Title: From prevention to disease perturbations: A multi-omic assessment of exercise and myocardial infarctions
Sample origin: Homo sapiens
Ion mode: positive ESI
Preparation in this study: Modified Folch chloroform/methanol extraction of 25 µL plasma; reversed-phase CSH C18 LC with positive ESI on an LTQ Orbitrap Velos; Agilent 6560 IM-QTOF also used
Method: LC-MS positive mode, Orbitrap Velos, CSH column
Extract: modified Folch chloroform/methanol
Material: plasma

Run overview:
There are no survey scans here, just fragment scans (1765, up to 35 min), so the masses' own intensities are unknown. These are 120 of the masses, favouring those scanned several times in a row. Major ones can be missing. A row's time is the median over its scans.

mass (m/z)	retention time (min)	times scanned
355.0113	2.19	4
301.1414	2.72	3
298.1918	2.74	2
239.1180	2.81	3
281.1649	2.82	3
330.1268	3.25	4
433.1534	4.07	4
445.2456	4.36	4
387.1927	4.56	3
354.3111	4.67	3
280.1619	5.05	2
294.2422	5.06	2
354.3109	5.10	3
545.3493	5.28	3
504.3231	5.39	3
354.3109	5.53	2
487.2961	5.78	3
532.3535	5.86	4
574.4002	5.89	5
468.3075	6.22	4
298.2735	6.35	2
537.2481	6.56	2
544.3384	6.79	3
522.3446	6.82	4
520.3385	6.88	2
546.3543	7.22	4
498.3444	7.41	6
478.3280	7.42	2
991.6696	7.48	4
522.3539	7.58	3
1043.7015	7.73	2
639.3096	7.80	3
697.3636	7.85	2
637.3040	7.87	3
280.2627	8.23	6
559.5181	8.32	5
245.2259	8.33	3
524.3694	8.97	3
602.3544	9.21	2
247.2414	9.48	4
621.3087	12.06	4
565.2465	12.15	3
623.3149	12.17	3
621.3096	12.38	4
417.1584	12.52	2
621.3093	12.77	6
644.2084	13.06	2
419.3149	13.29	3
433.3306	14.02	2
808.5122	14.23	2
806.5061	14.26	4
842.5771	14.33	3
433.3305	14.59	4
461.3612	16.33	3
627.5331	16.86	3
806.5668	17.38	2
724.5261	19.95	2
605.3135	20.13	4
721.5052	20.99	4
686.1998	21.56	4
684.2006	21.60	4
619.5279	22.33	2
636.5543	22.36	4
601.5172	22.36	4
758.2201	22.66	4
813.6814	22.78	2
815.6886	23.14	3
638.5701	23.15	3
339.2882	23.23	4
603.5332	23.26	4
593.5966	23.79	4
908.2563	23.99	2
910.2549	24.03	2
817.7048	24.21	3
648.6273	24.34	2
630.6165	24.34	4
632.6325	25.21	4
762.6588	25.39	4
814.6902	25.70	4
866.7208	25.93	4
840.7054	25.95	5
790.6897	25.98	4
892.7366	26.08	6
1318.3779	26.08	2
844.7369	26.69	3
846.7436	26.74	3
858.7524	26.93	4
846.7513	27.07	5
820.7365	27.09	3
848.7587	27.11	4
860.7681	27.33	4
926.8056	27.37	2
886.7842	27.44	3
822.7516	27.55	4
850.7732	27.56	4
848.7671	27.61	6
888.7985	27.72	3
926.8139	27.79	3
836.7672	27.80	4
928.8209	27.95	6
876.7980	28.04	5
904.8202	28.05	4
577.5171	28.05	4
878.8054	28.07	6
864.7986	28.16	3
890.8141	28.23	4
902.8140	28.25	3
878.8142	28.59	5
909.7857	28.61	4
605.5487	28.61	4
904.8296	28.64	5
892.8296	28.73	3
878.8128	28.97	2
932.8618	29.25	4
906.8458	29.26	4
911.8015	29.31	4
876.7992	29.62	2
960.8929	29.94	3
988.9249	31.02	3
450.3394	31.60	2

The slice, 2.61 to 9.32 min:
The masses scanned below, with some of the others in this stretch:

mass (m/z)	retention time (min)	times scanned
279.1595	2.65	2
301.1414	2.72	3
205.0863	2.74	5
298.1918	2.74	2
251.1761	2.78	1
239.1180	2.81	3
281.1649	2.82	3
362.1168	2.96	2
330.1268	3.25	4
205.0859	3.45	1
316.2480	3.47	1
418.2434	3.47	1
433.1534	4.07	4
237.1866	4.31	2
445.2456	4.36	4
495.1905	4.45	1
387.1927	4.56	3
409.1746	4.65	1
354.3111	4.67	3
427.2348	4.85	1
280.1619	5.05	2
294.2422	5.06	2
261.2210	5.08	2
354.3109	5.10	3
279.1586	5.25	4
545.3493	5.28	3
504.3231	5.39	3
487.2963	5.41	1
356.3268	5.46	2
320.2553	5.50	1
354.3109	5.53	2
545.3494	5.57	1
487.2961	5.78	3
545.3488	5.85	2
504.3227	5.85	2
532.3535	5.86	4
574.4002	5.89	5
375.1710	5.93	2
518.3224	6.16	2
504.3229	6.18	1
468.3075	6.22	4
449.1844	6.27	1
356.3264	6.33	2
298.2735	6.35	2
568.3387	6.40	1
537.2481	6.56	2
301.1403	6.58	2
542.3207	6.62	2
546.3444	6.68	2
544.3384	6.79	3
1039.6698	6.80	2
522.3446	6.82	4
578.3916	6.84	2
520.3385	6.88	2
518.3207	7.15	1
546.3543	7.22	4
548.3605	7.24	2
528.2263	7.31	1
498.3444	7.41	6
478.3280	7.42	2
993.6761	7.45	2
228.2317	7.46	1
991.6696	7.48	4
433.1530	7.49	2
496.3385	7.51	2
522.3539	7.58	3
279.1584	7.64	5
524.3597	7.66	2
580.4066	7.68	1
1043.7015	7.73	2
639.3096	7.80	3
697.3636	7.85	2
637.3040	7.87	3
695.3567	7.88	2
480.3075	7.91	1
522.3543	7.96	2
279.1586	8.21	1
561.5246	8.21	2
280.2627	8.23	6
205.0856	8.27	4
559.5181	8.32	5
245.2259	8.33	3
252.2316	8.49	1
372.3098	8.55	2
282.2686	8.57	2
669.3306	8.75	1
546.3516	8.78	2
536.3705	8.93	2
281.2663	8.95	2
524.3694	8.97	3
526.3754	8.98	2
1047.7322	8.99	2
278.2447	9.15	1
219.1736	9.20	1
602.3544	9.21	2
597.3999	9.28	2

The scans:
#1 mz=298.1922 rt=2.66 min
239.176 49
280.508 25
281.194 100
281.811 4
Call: Tentative composition C18H24N3O+. A better scan would help confirm this. Much of the strong signal is not assigned to this ion.

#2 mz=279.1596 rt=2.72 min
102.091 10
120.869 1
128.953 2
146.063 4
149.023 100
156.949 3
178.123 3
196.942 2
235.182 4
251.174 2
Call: Tentative composition C16H23O4+. A better scan would help confirm this. Estimated probability 0.69.
Possible structures for C16H22O4 [M+H]+ (probability): Dibutyl phthalate, CCCCOC(=O)c1ccccc1C(=O)OCCCC, p=0.17; Octyl hydrogen phthalate, CCCCCCCCOC(=O)c1ccccc1C(=O)O, p=0.03; Diisobutyl phthalate, CC(C)COC(=O)c1ccccc1C(=O)OCC(C)C, p=0.03; none of these, p=0.77
Peak assignments: m/z 149.023 C8H5O3+

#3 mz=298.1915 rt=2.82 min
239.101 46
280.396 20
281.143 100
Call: Tentative composition C18H24N3O+. A better scan would help confirm this. Much of the strong signal is not assigned to this ion.

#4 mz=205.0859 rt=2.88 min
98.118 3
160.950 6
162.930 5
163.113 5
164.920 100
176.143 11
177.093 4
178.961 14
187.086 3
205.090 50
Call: Tentative composition C12H13O3+. A better scan would help confirm this.

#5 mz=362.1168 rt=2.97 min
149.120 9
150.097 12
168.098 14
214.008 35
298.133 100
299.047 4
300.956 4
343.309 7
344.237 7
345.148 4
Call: Ion formula C17H20N3O4S+; adduct and structure open. A better scan would help confirm this.

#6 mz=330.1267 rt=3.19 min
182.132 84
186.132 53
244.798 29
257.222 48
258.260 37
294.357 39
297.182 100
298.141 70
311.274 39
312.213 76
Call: Ion formula C17H20N3O2S+; adduct and structure open. A better scan would help confirm this.

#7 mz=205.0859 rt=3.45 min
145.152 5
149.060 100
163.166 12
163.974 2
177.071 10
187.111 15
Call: Tentative composition C12H13O3+. A better scan would help confirm this. Estimated probability 0.77.
Peak assignments: m/z 149.060 C9H9O2+

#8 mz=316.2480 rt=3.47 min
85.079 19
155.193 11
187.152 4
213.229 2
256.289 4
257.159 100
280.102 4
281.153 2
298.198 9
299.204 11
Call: Tentative composition C17H34NO4+. A better scan would help confirm this. Much of the strong signal is not assigned to this ion.

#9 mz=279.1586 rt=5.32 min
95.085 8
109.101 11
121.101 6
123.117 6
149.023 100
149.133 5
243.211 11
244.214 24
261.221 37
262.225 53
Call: Likely formula C16H22O4 ([M+H]+, ion C16H23O4+).

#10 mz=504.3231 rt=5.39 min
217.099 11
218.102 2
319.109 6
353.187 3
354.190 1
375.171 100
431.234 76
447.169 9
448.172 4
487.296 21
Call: Tentative composition C29H47NO4P+. Estimated probability 0.59.
Possible structures for C29H43O4P [M+NH4]+ (probability): CC(C)(C)c1cc2c(c(C(C)(C)C)c1)OP(=O)(O)Oc1c(cc(C(C)(C)C)cc1C(C)(C)C)C2, p=0.47; none of these, p=0.53
Peak assignments: m/z 217.099 C10H18O3P+; m/z 319.109 C17H20O4P+; m/z 375.171 C21H28O4P+; m/z 431.234 C25H36O4P+; m/z 487.296 C29H44O4P+

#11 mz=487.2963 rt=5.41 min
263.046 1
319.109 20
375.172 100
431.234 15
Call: [M+H]+ of C29H43O4P; best candidate, uncertain: CC(C)(C)c1cc2c(c(C(C)(C)C)c1)OP(=O)(O)Oc1c(cc(C(C)(C)C)cc1C(C)(C)C)C2. Estimated probability 0.54. Class: Organic phosphoric acids and derivatives.
Possible structures for C29H43O4P [M+H]+ (probability): CC(C)(C)c1cc2c(c(C(C)(C)C)c1)OP(=O)(O)Oc1c(cc(C(C)(C)C)cc1C(C)(C)C)C2, p=0.54; CC(C)(C)c1ccc2c(C(C)(C)C)c1Cc1c(C(C)(C)C)ccc(c1C(C)(C)C)OP(=O)(O)O2, p=0.04; COP1(=O)Oc2c(cc(C(C)(C)C)cc2C(C)(C)C)-c2cc(C(C)(C)C)cc(C(C)(C)C)c2O1, p=0.04; CC(C)(C)c1cc2c(c(C(C)(C)C)c1)Cc1c(cc(C(C)(C)C)cc1C(C)(C)C)OP(=O)(O)O2, p=0.04; none of these, p=0.34
Peak assignments: m/z 319.109 C17H20O4P+; m/z 375.172 C21H28O4P+; m/z 431.234 C25H36O4P+

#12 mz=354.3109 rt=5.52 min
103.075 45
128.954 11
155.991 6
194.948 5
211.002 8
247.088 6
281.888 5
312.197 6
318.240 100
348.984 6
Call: Likely siloxane background ion. A better scan would help confirm this. Estimated probability 0.93.

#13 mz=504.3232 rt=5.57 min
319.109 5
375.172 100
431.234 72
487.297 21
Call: Comes out with scan 11, and together they fit one molecule, C29H43O4P, as [M+H]+ there and [M+NH4]+ here. That would make the ion C29H47NO4P+.
Possible structures for C29H43O4P [M+NH4]+ (probability): CC(C)(C)c1cc2c(c(C(C)(C)C)c1)OP(=O)(O)Oc1c(cc(C(C)(C)C)cc1C(C)(C)C)C2, p=0.47; none of these, p=0.53
Peak assignments: m/z 319.109 C17H20O4P+; m/z 375.172 C21H28O4P+; m/z 431.234 C25H36O4P+; m/z 487.297 C29H44O4P+

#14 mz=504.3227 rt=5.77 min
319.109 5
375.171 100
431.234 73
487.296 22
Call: Tentative composition C29H47NO4P+. Estimated probability 0.59.
Possible structures for C29H43O4P [M+NH4]+ (probability): CC(C)(C)c1cc2c(c(C(C)(C)C)c1)OP(=O)(O)Oc1c(cc(C(C)(C)C)cc1C(C)(C)C)C2, p=0.47; none of these, p=0.53
Peak assignments: m/z 319.109 C17H20O4P+; m/z 375.171 C21H28O4P+; m/z 431.234 C25H36O4P+; m/z 487.296 C29H44O4P+

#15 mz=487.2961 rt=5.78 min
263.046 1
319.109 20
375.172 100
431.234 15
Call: [M+H]+ of C29H43O4P; best candidate, uncertain: CC(C)(C)c1cc2c(c(C(C)(C)C)c1)OP(=O)(O)Oc1c(cc(C(C)(C)C)cc1C(C)(C)C)C2. Estimated probability 0.54. Class: Organic phosphoric acids and derivatives.
Possible structures for C29H43O4P [M+H]+ (probability): CC(C)(C)c1cc2c(c(C(C)(C)C)c1)OP(=O)(O)Oc1c(cc(C(C)(C)C)cc1C(C)(C)C)C2, p=0.54; CC(C)(C)c1ccc2c(C(C)(C)C)c1Cc1c(C(C)(C)C)ccc(c1C(C)(C)C)OP(=O)(O)O2, p=0.04; COP1(=O)Oc2c(cc(C(C)(C)C)cc2C(C)(C)C)-c2cc(C(C)(C)C)cc(C(C)(C)C)c2O1, p=0.04; CC(C)(C)c1cc2c(c(C(C)(C)C)c1)Cc1c(cc(C(C)(C)C)cc1C(C)(C)C)OP(=O)(O)O2, p=0.04; none of these, p=0.34
Peak assignments: m/z 319.109 C17H20O4P+; m/z 375.172 C21H28O4P+; m/z 431.234 C25H36O4P+

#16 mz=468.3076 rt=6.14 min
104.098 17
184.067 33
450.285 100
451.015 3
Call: Tentative composition C22H47NO7P+. Much of the strong signal is not assigned to this ion.

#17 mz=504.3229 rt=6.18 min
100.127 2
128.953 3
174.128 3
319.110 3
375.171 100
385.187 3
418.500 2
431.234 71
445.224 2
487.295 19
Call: Tentative composition C29H47NO4P+. Estimated probability 0.59.
Possible structures for C29H43O4P [M+NH4]+ (probability): CC(C)(C)c1cc2c(c(C(C)(C)C)c1)OP(=O)(O)Oc1c(cc(C(C)(C)C)cc1C(C)(C)C)C2, p=0.47; none of these, p=0.53
Peak assignments: m/z 375.171 C21H28O4P+; m/z 431.234 C25H36O4P+; m/z 487.295 C29H44O4P+

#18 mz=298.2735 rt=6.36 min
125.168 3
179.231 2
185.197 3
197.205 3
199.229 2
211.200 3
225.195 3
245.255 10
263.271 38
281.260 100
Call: Tentative composition C18H36NO2+. A better scan would help confirm this. Much of the strong signal is not assigned to this ion.

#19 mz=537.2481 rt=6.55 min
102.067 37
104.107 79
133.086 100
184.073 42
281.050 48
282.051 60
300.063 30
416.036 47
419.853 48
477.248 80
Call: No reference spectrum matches. No formula scored well. Small ions: 133.086 C6H13O3+, 104.107 C5H14NO+. Often a marker: 133.086 (polyethylene glycol unit), 104.107 (choline); isomers are possible.

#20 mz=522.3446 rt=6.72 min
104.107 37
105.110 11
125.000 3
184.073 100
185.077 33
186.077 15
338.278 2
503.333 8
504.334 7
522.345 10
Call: Tentatively the lipid LPC 18:2 (C26H50NO7P, [M+H]+). The selected precursor is its M+2 isotope peak. Estimated probability 0.65.

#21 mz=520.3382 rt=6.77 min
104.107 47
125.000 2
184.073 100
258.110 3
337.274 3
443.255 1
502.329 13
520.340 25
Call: LPC 18:2, C26H50NO7P, [M+H]+; lysophosphatidylcholine by its class-specific fragments.
Peak assignments: m/z 104.107 C5H14NO+; m/z 184.073 C5H15NO4P+; m/z 502.329 C26H49NO6P+; m/z 520.340 C26H51NO7P+ precursor

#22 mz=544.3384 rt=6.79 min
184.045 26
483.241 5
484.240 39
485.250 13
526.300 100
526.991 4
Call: Ion formula C28H51NO7P+; adduct and structure open. A better scan would help confirm this.

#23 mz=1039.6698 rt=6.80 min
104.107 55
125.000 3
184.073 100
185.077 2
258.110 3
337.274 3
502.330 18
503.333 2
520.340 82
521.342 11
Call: Comes out with scan 21, and the two masses fit one molecule, C26H50NO7P, as [M+H]+ there and [2M+H]+ here. The ion is then C52H101N2O14P2+.
Peak assignments: m/z 104.107 C5H14NO+; m/z 184.073 C5H15NO4P+

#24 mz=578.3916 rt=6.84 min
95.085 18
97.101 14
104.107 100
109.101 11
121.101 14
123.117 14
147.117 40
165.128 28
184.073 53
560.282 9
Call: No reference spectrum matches. No formula scored well. Small ions: 165.128 C11H17O+, 147.117 C11H15+, 123.117 C9H15+, 121.101 C9H13+, 109.101 C8H13+, 104.107 C5H14NO+, 97.101 C7H13+, 95.085 C7H11+. Often a marker: 104.107 (choline); isomers are possible.

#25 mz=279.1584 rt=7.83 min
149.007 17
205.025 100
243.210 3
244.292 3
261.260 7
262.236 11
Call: Tentative composition C16H23O4+. Much of the strong signal is not assigned to this ion.

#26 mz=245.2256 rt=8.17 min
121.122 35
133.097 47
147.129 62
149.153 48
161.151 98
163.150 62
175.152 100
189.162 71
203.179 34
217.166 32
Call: Ion formula C18H29+; adduct and structure open. Possibly formed in the source. Much of the strong signal is not assigned to this ion.

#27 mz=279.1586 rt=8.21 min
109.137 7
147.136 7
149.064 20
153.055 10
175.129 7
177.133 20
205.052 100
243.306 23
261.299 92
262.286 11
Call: Tentative composition C16H23O4+. A better scan would help confirm this. Much of the strong signal is not assigned to this ion.

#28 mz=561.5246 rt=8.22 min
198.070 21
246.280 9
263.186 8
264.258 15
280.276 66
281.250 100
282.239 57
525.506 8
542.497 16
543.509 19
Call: Tentative composition C36H67N2O2+. The selected precursor is its M+2 isotope peak.

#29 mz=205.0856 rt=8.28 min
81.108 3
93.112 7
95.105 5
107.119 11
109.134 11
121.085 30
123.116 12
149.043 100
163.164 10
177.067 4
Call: Tentative composition C12H13O3+. A better scan would help confirm this. Much of the strong signal is not assigned to this ion.

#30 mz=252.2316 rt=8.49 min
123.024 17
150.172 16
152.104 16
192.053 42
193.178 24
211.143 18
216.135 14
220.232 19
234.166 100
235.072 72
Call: Tentative composition C16H30NO+. A better scan would help confirm this. Much of the strong signal is not assigned to this ion.

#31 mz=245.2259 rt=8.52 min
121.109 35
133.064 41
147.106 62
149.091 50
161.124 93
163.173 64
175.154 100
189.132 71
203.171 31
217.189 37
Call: Tentative composition C18H29+. Possibly formed in the source. Much of the strong signal is not assigned to this ion.

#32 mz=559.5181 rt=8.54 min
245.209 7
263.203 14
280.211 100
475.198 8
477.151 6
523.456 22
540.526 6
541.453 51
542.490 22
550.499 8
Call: Tentative composition C36H67N2O2+. A better scan would help confirm this. Much of the strong signal is not assigned to this ion.

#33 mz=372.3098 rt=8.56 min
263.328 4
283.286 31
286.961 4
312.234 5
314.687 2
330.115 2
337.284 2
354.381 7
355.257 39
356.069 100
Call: Tentative composition C21H42NO4+. Much of the strong signal is not assigned to this ion.

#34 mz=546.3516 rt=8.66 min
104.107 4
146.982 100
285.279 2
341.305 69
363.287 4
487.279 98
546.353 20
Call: Likely the lipid LPC 18:0 (C26H54NO7P, [M+Na]+). Estimated probability 0.74.
Peak assignments: m/z 146.982 C2H5NaO4P+; m/z 341.305 C21H41O3+; m/z 487.279 C23H45NaO7P+; m/z 546.353 C26H54NNaO7P+ precursor

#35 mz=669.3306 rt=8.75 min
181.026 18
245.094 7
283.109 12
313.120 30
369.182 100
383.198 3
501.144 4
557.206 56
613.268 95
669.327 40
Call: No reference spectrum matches. Ranked ion formulas (unconfirmed): C34H55O9P2+, score 0.17. Precursor loses C4H8 to 613.268.

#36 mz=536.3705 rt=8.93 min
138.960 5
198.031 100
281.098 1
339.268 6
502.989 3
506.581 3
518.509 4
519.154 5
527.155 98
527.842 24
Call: Ion formula C27H55NO7P+; adduct and structure open. A better scan would help confirm this. Much of the strong signal is not assigned to this ion.

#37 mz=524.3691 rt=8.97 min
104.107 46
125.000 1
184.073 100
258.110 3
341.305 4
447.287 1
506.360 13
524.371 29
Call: Fragments are those of a lysophosphatidylcholine. Mass fits LPC 18:0, C26H54NO7P, as [M+H]+.
Peak assignments: m/z 104.107 C5H14NO+; m/z 184.073 C5H15NO4P+; m/z 506.360 C26H53NO6P+; m/z 524.371 C26H55NO7P+ precursor

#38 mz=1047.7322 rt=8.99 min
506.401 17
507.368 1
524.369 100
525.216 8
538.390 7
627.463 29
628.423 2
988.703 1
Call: Appears at about the same time as scan 37, and together they fit one molecule, C26H54NO7P, as [M+H]+ there and [2M+H]+ here. That would make the ion C52H109N2O14P2+.

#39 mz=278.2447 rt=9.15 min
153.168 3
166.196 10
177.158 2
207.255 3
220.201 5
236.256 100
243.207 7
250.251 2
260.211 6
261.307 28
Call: Tentative composition C16H33NNaO+. Another ion of the same compound would help confirm this. Much of the strong signal is not assigned to this ion.

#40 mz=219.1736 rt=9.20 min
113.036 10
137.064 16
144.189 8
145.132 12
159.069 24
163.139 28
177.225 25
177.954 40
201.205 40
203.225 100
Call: Tentative composition C15H23O+. A better scan would help confirm this. Much of the strong signal is not assigned to this ion.

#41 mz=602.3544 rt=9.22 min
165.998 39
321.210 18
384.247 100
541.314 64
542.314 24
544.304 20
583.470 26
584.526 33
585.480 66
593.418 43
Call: Ion formula C34H49N3NaO5+; adduct and structure open. A better scan would help confirm this.

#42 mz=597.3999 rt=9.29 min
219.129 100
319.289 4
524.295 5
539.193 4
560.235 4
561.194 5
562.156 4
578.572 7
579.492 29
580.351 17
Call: Tentative composition C34H53N4O5+. Another ion of the same compound would help confirm this. Much of the strong signal is not assigned to this ion.

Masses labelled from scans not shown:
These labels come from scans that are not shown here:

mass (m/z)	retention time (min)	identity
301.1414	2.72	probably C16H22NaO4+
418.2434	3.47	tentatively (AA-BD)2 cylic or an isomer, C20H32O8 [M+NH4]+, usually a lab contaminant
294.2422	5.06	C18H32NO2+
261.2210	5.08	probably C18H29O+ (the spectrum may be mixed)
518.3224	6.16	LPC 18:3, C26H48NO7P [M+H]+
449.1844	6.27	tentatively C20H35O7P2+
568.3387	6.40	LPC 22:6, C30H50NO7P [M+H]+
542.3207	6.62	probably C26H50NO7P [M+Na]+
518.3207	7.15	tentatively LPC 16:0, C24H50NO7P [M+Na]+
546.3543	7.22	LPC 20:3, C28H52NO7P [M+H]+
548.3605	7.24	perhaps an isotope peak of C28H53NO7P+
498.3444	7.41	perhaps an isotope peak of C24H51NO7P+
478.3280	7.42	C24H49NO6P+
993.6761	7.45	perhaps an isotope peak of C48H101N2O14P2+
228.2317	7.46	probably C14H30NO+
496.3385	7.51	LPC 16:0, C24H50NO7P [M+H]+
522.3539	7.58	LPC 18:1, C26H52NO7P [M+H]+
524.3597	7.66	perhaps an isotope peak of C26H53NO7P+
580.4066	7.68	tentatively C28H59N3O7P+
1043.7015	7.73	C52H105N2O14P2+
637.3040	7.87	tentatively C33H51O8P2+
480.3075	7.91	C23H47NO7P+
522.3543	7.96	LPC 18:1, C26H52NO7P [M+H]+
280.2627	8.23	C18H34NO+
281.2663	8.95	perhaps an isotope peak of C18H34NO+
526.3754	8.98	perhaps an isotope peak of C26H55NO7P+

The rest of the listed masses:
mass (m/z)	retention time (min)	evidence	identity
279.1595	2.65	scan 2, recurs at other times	tentatively C16H23O4+ (perhaps background, or a peak's tail)
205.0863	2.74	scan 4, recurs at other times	tentatively C12H13O3+ (perhaps background, or a peak's tail)
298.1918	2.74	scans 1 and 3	tentatively C18H24N3O+ (the spectrum may be mixed)
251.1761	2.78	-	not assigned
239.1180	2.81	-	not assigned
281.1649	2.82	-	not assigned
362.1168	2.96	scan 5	probably C17H20N3O4S+
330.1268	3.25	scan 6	probably C17H20N3O2S+
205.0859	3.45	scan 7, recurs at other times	tentatively C12H13O3+ (perhaps background, or a peak's tail)
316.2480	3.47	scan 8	tentatively C17H34NO4+ (the spectrum may be mixed)
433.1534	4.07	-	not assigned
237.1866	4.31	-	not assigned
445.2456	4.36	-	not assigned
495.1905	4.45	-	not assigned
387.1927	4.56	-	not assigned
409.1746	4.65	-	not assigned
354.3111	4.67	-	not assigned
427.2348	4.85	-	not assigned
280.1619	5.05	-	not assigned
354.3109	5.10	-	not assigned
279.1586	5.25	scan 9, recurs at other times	probably C16H22O4 [M+H]+ (perhaps background, or a peak's tail)
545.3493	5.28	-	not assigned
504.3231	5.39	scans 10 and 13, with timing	probably [M+NH4]+ of the molecule that gives 487.2963 (C29H43O4P), usually a lab contaminant
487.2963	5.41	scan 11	tentatively CC(C)(C)c1cc2c(c(C(C)(C)C)c1)OP(=O)(O)Oc1c(cc(C(C)(C)C)cc1C(C)(C)C)C2, C29H43O4P [M+H]+, usually a lab contaminant
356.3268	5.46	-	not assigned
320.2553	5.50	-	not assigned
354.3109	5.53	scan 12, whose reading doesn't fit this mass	not assigned
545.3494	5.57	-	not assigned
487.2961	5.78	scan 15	tentatively CC(C)(C)c1cc2c(c(C(C)(C)C)c1)OP(=O)(O)Oc1c(cc(C(C)(C)C)cc1C(C)(C)C)C2, C29H43O4P [M+H]+, usually a lab contaminant
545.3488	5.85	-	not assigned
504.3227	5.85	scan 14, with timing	probably [M+NH4]+ of the molecule that gives 487.2961 (C29H43O4P), usually a lab contaminant
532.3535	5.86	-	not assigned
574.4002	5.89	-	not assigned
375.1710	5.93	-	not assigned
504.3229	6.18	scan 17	tentatively C29H47NO4P+
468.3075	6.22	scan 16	tentatively C22H47NO7P+ (the spectrum may be mixed)
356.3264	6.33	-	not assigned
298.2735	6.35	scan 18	tentatively C18H36NO2+ (the spectrum may be mixed)
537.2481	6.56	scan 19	not assigned
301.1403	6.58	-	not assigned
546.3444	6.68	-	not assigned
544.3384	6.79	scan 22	probably C28H51NO7P+
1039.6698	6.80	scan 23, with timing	probably [2M+H]+ of the molecule that gives 520.3385 (LPC 18:2)
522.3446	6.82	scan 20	perhaps an isotope peak of C26H51NO7P+
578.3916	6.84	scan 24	not assigned
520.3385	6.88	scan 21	LPC 18:2, C26H50NO7P [M+H]+
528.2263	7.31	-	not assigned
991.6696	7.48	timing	probably [2M+H]+ of the molecule that gives 496.3385 (LPC 16:0)
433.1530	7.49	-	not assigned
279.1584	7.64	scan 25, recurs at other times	tentatively C16H23O4+ (the spectrum may be mixed) (perhaps background, or a peak's tail)
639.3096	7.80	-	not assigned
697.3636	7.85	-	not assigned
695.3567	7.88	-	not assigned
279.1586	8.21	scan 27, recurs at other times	tentatively C16H23O4+ (the spectrum may be mixed) (perhaps background, or a peak's tail)
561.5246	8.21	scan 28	perhaps an isotope peak of C36H67N2O2+
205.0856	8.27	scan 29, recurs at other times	tentatively C12H13O3+ (the spectrum may be mixed) (perhaps background, or a peak's tail)
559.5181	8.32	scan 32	tentatively C36H67N2O2+ (the spectrum may be mixed)
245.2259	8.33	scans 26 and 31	probably C18H29+ (the spectrum may be mixed)
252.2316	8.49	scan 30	tentatively C16H30NO+ (the spectrum may be mixed)
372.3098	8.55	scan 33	tentatively C21H42NO4+ (the spectrum may be mixed)
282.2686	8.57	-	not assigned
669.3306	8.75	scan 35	not assigned
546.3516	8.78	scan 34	likely LPC 18:0, C26H54NO7P [M+Na]+
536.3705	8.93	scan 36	probably C27H55NO7P+ (the spectrum may be mixed)
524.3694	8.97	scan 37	LPC 18:0, C26H54NO7P [M+H]+
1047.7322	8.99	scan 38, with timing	probably [2M+H]+ of the molecule that gives 524.3694 (LPC 18:0)
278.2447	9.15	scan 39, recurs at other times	tentatively C16H33NNaO+ (the spectrum may be mixed) (perhaps background, or a peak's tail)
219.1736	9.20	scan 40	tentatively C15H23O+ (the spectrum may be mixed)
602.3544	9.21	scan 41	probably C34H49N3NaO5+
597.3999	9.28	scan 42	tentatively C34H53N4O5+ (the spectrum may be mixed)

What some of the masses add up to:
- At 5.41 min, 2 masses probably come from one molecule, tentatively CC(C)(C)c1cc2c(c(C(C)(C)C)c1)OP(=O)(O)Oc1c(cc(C(C)(C)C)cc1C(C)(C)C)C2 (C29H43O4P), usually a lab contaminant: 487.2963 [M+H]+ and 504.3231 [M+NH4]+.
- At 5.78 min, 2 masses probably come from one molecule, tentatively CC(C)(C)c1cc2c(c(C(C)(C)C)c1)OP(=O)(O)Oc1c(cc(C(C)(C)C)cc1C(C)(C)C)C2 (C29H43O4P), usually a lab contaminant: 487.2961 [M+H]+ and 504.3227 [M+NH4]+.
- At 6.88 min, 2 masses probably come from one molecule, LPC 18:2 (C26H50NO7P): 520.3385 [M+H]+ and 1039.6698 [2M+H]+.
- At 7.51 min, 2 masses probably come from one molecule, LPC 16:0 (C24H50NO7P): 496.3385 [M+H]+ and 991.6696 [2M+H]+.
- At 8.97 min, 2 masses probably come from one molecule, LPC 18:0 (C26H54NO7P): 524.3694 [M+H]+ and 1047.7322 [2M+H]+.